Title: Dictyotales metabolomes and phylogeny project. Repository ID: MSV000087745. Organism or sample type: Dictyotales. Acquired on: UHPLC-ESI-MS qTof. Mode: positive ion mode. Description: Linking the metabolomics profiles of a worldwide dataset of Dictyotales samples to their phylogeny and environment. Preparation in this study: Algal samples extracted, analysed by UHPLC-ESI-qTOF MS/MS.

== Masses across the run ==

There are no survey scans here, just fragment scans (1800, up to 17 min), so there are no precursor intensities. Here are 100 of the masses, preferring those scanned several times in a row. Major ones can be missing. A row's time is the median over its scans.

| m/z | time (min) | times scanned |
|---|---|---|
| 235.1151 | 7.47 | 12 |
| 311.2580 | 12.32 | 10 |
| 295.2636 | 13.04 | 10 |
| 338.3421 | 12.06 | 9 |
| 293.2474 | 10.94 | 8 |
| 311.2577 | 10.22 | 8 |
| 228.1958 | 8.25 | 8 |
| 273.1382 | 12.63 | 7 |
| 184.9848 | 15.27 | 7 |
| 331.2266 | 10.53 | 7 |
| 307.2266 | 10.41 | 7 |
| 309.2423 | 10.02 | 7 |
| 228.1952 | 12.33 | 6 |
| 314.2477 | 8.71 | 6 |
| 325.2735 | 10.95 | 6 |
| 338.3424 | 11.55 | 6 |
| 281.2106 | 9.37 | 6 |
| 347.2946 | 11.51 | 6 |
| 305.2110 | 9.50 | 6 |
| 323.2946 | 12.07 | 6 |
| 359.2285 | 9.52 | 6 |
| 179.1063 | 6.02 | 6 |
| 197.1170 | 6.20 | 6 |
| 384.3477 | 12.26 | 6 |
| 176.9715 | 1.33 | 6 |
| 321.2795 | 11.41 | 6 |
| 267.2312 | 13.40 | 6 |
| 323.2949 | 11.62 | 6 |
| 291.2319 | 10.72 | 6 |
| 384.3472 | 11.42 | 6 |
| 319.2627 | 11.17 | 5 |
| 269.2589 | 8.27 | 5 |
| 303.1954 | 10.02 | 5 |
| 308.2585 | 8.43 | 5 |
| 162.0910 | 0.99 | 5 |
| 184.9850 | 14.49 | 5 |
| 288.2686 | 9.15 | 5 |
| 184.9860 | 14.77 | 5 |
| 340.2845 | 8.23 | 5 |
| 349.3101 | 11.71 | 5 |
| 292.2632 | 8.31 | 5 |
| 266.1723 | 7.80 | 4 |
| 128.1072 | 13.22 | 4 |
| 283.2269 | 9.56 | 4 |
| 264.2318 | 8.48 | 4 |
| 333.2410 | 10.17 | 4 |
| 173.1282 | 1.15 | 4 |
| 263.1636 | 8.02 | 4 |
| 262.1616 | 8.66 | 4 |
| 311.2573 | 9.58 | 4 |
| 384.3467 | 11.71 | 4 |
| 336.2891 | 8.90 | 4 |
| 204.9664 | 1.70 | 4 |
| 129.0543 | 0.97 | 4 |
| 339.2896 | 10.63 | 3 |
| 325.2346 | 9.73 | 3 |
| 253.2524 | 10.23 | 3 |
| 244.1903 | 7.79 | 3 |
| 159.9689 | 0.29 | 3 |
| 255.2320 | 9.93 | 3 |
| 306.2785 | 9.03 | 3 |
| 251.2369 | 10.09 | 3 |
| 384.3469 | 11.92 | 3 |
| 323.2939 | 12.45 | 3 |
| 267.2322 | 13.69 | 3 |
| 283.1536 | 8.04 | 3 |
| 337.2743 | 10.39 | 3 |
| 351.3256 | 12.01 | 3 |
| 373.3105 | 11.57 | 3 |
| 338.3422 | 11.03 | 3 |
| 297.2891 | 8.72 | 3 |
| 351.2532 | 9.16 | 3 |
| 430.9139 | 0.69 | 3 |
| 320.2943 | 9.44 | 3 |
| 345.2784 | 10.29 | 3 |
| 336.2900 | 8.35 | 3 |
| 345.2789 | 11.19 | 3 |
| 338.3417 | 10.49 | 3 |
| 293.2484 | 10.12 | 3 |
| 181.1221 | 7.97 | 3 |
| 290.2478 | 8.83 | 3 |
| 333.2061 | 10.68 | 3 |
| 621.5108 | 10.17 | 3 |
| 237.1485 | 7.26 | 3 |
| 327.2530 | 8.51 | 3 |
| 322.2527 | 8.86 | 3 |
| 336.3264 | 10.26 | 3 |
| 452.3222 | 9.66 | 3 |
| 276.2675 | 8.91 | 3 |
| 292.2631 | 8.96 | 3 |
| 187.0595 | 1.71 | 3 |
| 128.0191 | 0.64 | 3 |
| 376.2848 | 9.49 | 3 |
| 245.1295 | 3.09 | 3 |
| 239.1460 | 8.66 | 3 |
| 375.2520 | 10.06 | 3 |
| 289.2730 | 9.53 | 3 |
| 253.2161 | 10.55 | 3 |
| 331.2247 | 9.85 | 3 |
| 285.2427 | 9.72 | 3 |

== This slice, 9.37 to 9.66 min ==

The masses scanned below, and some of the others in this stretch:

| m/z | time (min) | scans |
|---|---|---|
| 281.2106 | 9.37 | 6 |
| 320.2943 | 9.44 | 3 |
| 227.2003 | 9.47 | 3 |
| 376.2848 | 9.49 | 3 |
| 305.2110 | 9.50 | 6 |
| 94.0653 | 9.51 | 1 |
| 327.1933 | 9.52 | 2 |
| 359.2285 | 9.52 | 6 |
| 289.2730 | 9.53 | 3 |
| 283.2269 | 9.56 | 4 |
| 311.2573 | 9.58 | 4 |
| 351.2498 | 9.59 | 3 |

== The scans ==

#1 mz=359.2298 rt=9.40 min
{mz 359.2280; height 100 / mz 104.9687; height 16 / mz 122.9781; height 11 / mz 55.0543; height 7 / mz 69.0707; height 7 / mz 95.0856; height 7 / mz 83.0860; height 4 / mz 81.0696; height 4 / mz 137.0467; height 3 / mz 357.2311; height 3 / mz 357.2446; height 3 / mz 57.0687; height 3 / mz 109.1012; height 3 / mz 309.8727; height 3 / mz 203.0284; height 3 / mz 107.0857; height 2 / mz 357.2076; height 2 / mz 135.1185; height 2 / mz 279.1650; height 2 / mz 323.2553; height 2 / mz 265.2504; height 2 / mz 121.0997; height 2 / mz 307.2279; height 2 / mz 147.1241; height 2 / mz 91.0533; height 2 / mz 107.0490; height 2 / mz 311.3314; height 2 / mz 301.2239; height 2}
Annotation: Tentative composition C16H31N4O5+. The call may need more than this one scan.

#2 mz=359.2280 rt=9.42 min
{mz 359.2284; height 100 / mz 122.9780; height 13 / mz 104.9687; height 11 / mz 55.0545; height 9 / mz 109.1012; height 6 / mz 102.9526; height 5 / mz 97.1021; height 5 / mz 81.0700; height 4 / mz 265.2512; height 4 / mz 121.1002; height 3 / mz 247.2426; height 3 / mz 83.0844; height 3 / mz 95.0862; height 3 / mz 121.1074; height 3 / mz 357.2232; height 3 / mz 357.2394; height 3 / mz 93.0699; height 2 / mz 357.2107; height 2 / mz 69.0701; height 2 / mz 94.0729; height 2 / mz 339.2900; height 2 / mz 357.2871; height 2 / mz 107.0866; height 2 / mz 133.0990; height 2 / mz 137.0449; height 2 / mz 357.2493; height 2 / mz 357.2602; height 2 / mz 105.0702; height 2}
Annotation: Low-mass fragments fit 121.1002 C9H13+, 109.1012 C8H13+, 105.0702 C8H9+, 97.1021 C7H13+, 95.0862 C7H11+, 93.0699 C7H9+, 81.0700 C6H9+, 69.0701 C5H9+, 55.0545 C4H7+.

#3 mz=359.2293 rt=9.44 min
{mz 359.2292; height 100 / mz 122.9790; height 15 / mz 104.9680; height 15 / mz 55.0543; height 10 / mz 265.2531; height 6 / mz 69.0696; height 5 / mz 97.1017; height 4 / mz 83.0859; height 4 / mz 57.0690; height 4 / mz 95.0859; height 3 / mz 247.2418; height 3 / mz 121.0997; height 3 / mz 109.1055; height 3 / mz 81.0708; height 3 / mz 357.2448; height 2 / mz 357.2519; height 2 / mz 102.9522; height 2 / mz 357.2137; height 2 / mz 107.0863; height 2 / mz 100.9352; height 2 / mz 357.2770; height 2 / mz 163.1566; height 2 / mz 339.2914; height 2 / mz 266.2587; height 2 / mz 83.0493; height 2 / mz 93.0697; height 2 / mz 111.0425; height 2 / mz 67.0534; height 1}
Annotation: Low-mass fragments fit 107.0863 C8H11+, 97.1017 C7H13+, 95.0859 C7H11+, 93.0697 C7H9+, 83.0859 C6H11+, 83.0493 C5H7O+, 69.0696 C5H9+, 67.0534 C5H7+, 57.0690 C4H9+, 55.0543 C4H7+.

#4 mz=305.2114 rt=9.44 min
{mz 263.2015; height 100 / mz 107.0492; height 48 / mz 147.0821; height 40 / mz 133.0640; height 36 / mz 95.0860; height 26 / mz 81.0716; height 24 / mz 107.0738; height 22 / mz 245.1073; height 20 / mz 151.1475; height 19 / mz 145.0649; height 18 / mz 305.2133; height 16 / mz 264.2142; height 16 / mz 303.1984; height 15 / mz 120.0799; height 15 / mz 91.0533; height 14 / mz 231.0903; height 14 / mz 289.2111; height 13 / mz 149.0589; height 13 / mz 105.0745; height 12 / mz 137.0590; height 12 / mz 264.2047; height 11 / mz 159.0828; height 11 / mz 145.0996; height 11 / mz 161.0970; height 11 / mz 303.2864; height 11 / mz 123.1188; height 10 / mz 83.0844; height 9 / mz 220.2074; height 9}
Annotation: Precursor loses C2H2O to 263.2015. Low-mass fragments fit 151.1475 C11H19+, 95.0860 C7H11+, 91.0533 C7H7+.

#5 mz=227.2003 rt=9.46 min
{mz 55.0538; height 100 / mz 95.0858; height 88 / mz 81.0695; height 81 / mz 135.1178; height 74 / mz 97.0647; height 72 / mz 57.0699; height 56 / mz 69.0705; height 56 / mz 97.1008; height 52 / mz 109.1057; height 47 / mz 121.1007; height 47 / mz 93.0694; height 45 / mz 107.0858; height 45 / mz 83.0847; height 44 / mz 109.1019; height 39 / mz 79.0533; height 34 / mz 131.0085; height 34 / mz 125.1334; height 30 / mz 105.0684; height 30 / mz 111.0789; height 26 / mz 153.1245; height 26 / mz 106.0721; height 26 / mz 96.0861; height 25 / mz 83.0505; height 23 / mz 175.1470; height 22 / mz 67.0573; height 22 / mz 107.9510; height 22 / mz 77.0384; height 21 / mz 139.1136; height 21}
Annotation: Composition C14H27O2+; not identified further. Estimated probability 1.00.
Structure candidates for C14H28O3 [M+H-H2O]+, most likely first:
- hydroxytetradecanoate, CCCCCCCCCCCC(O)CC(=O)O (6%)
- not listed (94%)
Peak assignments:
- m/z 55.0538 C4H7+
- m/z 57.0699 C4H9+
- m/z 69.0705 C5H9+
- m/z 77.0384 C6H5+
- m/z 79.0533 C6H7+
- m/z 81.0695 C6H9+
- m/z 83.0847 C6H11+
- m/z 93.0694 C7H9+
- m/z 95.0858 C7H11+
- m/z 97.0647 C6H9O+
- m/z 97.1008 C7H13+
- m/z 107.0858 C8H11+
- m/z 109.1019 C8H13+
- m/z 121.1007 C9H13+
- m/z 125.1334 C9H17+

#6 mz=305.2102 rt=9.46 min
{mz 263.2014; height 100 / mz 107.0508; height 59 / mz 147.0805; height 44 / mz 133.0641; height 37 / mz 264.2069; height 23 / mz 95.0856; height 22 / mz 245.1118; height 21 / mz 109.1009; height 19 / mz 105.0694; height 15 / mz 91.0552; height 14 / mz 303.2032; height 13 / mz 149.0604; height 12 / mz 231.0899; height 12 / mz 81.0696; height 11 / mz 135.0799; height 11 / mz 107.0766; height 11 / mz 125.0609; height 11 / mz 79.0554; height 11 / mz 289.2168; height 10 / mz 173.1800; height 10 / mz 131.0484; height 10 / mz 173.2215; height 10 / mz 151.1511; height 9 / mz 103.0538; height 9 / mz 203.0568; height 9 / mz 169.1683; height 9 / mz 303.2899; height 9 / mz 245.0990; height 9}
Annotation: Likely formula C19H28O3 ([M+H]+, ion C19H29O3+). Estimated probability 0.91.
Peak assignments:
- m/z 81.0696 C6H9+
- m/z 95.0856 C7H11+
- m/z 103.0538 C8H7+
- m/z 105.0694 C8H9+
- m/z 109.1009 C8H13+
- m/z 131.0484 C9H7O+
- m/z 133.0641 C9H9O+
- m/z 135.0799 C9H11O+
- m/z 147.0805 C10H11O+
- m/z 149.0604 C9H9O2+
- m/z 263.2014 C17H27O2+ loss of C2H2O

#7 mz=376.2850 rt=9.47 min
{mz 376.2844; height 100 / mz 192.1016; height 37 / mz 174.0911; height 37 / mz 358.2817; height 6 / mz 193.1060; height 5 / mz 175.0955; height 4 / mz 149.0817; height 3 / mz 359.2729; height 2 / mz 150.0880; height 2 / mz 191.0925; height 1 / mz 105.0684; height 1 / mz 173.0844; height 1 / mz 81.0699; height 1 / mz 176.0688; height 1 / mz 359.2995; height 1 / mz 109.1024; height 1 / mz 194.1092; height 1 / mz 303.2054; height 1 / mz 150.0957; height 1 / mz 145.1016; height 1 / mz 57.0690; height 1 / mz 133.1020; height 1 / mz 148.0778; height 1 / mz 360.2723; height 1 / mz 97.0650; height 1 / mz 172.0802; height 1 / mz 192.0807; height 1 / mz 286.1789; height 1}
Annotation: Tentative composition C23H38NO3+. Estimated probability 0.83.
Peak assignments:
- m/z 174.0911 C11H12NO+
- m/z 192.1016 C11H14NO2+
- m/z 376.2844 C23H38NO3+ (precursor)

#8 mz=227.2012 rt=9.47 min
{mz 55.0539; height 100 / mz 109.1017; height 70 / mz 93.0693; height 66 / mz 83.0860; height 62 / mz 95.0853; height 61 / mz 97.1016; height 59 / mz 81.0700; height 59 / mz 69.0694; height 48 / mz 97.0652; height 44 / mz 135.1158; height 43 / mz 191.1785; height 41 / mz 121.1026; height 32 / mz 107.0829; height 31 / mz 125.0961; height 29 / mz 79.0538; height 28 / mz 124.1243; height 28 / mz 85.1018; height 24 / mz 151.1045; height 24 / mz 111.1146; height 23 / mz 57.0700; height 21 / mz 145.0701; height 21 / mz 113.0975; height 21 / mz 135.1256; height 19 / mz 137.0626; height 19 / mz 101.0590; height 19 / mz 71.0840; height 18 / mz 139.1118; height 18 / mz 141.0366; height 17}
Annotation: Likely formula C14H26O2 ([M+H]+, ion C14H27O2+). Estimated probability 0.94.
Peak assignments:
- m/z 55.0539 C4H7+
- m/z 57.0700 C4H9+
- m/z 69.0694 C5H9+
- m/z 79.0538 C6H7+
- m/z 81.0700 C6H9+
- m/z 83.0860 C6H11+
- m/z 85.1018 C6H13+
- m/z 93.0693 C7H9+
- m/z 95.0853 C7H11+
- m/z 97.0652 C6H9O+
- m/z 97.1016 C7H13+
- m/z 101.0590 C5H9O2+
- m/z 109.1017 C8H13+
- m/z 125.0961 C8H13O+
- m/z 139.1118 C9H15O+ loss of C5H12O
- m/z 191.1785 C14H23+ loss of 2 H2O

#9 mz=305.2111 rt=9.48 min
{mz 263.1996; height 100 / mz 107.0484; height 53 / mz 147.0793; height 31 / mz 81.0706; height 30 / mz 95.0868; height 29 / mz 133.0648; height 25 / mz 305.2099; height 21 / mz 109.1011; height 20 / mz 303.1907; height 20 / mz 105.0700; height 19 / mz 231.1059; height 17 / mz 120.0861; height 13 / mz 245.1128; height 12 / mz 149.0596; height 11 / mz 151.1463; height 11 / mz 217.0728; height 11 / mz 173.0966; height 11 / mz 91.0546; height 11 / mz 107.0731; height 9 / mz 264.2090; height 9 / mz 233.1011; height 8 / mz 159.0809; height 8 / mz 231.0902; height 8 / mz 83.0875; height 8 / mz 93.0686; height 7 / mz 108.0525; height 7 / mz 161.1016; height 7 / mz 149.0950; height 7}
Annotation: Composition C19H29O3+; not identified further. Estimated probability 0.94.
Peak assignments:
- m/z 81.0706 C6H9+
- m/z 91.0546 C7H7+
- m/z 105.0700 C8H9+
- m/z 107.0484 C7H7O+
- m/z 109.1011 C8H13+
- m/z 133.0648 C9H9O+
- m/z 149.0596 C9H9O2+
- m/z 159.0809 C11H11O+
- m/z 173.0966 C12H13O+
- m/z 263.1996 C17H27O2+ loss of C2H2O
- m/z 305.2099 C19H29O3+ (precursor)

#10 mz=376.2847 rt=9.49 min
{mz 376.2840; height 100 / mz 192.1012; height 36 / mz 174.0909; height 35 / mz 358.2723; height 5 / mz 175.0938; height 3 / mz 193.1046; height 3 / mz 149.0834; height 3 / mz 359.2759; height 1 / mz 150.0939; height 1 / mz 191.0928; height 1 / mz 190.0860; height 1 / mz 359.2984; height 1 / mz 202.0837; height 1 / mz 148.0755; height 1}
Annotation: Tentative composition C23H38NO3+. Estimated probability 0.83.
Peak assignments:
- m/z 174.0909 C11H12NO+
- m/z 192.1012 C11H14NO2+
- m/z 358.2723 C23H36NO2+ loss of H2O
- m/z 376.2840 C23H38NO3+ (precursor)

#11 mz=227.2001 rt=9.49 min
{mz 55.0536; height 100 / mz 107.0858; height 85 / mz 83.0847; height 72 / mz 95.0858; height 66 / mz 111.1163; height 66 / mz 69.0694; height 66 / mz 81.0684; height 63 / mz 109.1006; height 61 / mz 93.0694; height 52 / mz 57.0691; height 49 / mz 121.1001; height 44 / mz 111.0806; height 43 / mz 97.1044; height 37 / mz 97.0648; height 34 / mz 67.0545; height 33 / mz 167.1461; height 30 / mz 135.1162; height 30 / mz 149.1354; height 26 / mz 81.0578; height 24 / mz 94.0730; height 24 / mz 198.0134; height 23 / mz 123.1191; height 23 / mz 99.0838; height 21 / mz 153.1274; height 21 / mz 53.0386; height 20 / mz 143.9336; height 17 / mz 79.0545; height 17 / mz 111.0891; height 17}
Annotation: Composition C14H27O2+; not identified further. Estimated probability 0.99.
Peak assignments:
- m/z 53.0386 C4H5+
- m/z 55.0536 C4H7+
- m/z 57.0691 C4H9+
- m/z 67.0545 C5H7+
- m/z 69.0694 C5H9+
- m/z 79.0545 C6H7+
- m/z 83.0847 C6H11+
- m/z 93.0694 C7H9+
- m/z 95.0858 C7H11+
- m/z 97.0648 C6H9O+
- m/z 107.0858 C8H11+
- m/z 109.1006 C8H13+
- m/z 111.0806 C7H11O+
- m/z 111.1163 C8H15+
- m/z 153.1274 C10H17O+ loss of C4H10O

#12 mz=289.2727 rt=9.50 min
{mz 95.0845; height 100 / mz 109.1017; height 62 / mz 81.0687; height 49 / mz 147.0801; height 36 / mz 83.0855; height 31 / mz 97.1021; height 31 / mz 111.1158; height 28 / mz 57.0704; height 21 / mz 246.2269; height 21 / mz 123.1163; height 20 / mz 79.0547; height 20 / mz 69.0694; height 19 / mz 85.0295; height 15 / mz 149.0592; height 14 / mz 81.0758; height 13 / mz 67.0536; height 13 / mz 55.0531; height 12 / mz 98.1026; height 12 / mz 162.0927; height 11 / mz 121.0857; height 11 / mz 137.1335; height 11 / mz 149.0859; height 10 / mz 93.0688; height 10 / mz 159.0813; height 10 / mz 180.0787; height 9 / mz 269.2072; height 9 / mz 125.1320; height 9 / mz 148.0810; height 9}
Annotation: Low-mass fragments fit 121.0857 C5H13O3+, 83.0855 C6H11+, 79.0547 C6H7+, 69.0694 C5H9+, 67.0536 C5H7+, 57.0704 C4H9+.

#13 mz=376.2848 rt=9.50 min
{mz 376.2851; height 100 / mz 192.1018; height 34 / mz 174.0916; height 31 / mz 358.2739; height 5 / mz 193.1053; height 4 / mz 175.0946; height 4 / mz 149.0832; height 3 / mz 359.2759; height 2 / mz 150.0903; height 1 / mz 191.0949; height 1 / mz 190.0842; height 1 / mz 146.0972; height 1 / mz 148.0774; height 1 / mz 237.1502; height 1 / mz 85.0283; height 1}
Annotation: Tentative composition C23H38NO3+. Estimated probability 0.83.
Peak assignments:
- m/z 174.0916 C11H12NO+
- m/z 192.1018 C11H14NO2+
- m/z 358.2739 C23H36NO2+ loss of H2O
- m/z 376.2851 C23H38NO3+ (precursor)

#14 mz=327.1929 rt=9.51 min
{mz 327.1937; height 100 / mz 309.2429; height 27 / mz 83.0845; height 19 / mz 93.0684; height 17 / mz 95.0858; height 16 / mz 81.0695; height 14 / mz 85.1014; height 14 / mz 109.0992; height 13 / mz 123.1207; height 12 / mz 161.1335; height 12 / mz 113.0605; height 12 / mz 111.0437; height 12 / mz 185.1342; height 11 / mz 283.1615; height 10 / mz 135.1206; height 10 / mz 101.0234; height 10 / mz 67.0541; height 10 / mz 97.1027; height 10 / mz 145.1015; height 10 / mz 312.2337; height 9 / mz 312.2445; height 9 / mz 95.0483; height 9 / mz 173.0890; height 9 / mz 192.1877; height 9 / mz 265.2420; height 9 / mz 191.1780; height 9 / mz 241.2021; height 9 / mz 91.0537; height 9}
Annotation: Appears at about the same time as scan 6, and together they fit one molecule, C19H28O3, as [M+H]+ there and [M+Na]+ here. The ion is then C19H28NaO3+.

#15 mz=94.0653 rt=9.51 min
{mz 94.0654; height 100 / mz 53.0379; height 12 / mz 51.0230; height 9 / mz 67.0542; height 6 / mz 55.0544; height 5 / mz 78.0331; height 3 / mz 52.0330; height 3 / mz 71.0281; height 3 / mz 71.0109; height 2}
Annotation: Composition C6H8N+; not identified further. Estimated probability 1.00.
Peak assignments:
- m/z 51.0230 C4H3+ loss of C2H5N
- m/z 53.0379 C4H5+ loss of C2H3N
- m/z 55.0544 C4H7+ loss of C2HN
- m/z 67.0542 C5H7+ loss of HCN
- m/z 78.0331 C5H4N+ loss of CH4
- m/z 94.0654 C6H8N+ (precursor)

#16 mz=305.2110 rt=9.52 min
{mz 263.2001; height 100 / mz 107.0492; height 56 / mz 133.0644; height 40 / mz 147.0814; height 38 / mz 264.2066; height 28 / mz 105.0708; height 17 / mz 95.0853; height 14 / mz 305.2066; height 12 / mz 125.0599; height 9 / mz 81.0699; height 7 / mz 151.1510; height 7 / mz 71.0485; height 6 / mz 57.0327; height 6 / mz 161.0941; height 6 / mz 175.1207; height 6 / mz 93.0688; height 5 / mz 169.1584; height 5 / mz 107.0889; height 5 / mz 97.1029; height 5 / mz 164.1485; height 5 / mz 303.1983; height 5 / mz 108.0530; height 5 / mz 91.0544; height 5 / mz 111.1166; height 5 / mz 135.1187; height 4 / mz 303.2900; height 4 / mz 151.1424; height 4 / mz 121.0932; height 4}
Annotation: Likely formula C19H28O3 ([M+H]+, ion C19H29O3+). Estimated probability 0.93.
Peak assignments:
- m/z 57.0327 C3H5O+
- m/z 71.0485 C4H7O+
- m/z 81.0699 C6H9+
- m/z 91.0544 C7H7+
- m/z 95.0853 C7H11+
- m/z 105.0708 C8H9+
- m/z 107.0492 C7H7O+
- m/z 111.1166 C8H15+
- m/z 125.0599 C7H9O2+
- m/z 133.0644 C9H9O+
- m/z 147.0814 C10H11O+
- m/z 169.1584 C11H21O+
- m/z 263.2001 C17H27O2+ loss of C2H2O

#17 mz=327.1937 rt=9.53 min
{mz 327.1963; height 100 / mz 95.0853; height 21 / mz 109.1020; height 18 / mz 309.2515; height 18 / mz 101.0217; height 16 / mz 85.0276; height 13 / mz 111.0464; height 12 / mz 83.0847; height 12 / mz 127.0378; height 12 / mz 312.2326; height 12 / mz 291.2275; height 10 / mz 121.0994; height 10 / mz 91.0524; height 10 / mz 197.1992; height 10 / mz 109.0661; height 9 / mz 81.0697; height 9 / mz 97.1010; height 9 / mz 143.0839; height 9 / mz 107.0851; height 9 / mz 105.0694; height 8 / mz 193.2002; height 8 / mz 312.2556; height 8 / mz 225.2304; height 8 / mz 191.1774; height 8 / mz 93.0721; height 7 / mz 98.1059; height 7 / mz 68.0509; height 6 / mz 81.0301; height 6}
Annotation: Appears at about the same time as scan 6, and together they fit one molecule, C19H28O3, as [M+H]+ there and [M+Na]+ here. From this scan alone: Low-mass fragments fit 109.1020 C8H13+, 107.0851 C8H11+, 105.0694 C8H9+, 97.1010 C7H13+, 95.0853 C7H11+, 85.0276 C4H5O2+, 83.0847 C6H11+, 81.0697 C6H9+.

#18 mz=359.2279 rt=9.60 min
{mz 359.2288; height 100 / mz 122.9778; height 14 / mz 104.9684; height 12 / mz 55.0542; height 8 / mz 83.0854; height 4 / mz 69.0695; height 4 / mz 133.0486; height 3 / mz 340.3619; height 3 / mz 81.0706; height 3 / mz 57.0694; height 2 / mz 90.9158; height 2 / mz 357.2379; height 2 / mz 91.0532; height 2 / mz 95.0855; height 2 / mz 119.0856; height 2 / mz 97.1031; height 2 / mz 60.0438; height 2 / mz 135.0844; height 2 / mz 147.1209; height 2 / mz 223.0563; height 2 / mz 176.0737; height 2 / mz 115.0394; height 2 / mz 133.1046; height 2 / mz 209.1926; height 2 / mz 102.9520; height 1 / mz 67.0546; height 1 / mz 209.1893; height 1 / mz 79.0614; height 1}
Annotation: Low-mass fragments fit 119.0856 C9H11+, 115.0394 C5H7O3+, 95.0855 C7H11+, 83.0854 C6H11+, 81.0706 C6H9+, 69.0695 C5H9+, 67.0546 C5H7+, 60.0438 C2H6NO+, 57.0694 C4H9+, 55.0542 C4H7+.

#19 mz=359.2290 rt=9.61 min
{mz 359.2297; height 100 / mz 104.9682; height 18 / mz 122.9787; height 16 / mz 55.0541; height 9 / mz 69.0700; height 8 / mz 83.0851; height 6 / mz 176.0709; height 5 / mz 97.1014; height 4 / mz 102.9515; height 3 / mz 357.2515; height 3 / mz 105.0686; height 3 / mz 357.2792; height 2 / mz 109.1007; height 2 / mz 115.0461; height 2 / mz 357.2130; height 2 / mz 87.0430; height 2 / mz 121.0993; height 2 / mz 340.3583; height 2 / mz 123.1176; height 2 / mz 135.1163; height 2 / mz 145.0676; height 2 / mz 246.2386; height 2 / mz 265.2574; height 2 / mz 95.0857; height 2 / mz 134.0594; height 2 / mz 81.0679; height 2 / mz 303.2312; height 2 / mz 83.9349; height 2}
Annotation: Tentative composition C16H31N4O5+. The call may need more than this one scan.

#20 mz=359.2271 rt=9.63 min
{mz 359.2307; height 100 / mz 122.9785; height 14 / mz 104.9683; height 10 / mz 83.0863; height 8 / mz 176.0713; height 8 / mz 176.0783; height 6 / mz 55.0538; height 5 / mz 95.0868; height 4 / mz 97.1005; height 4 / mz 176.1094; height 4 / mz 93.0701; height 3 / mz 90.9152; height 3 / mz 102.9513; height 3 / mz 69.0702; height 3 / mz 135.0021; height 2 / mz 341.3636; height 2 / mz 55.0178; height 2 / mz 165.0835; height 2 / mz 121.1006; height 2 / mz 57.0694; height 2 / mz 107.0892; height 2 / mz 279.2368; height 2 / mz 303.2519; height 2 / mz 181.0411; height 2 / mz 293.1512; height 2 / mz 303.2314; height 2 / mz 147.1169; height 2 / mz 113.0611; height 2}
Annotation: Tentative composition C16H31N4O5+. The call may need more than this one scan.

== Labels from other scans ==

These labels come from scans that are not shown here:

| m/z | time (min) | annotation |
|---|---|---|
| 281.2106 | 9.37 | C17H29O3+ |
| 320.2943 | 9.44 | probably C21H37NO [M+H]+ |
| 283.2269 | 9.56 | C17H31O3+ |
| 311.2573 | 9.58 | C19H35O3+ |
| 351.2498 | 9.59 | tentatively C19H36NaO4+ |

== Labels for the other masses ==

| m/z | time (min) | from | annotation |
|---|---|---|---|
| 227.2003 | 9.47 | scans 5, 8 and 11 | probably C14H26O2 [M+H]+ |
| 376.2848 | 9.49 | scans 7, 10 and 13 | tentatively C23H38NO3+ |
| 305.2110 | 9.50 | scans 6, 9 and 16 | probably C19H28O3 [M+H]+ |
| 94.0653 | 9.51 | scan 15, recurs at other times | C6H8N+ (perhaps background, or a peak's tail) |
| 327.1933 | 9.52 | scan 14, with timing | probably [M+Na]+ of the molecule that gives 305.2110 (C19H28O3) |
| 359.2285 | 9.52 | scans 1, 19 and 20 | tentatively C16H31N4O5+ |
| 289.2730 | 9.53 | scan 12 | not assigned |

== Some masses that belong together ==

- At 9.50 min, 2 masses probably come from one molecule, C19H28O3: 305.2110 [M+H]+ and 327.1933 [M+Na]+.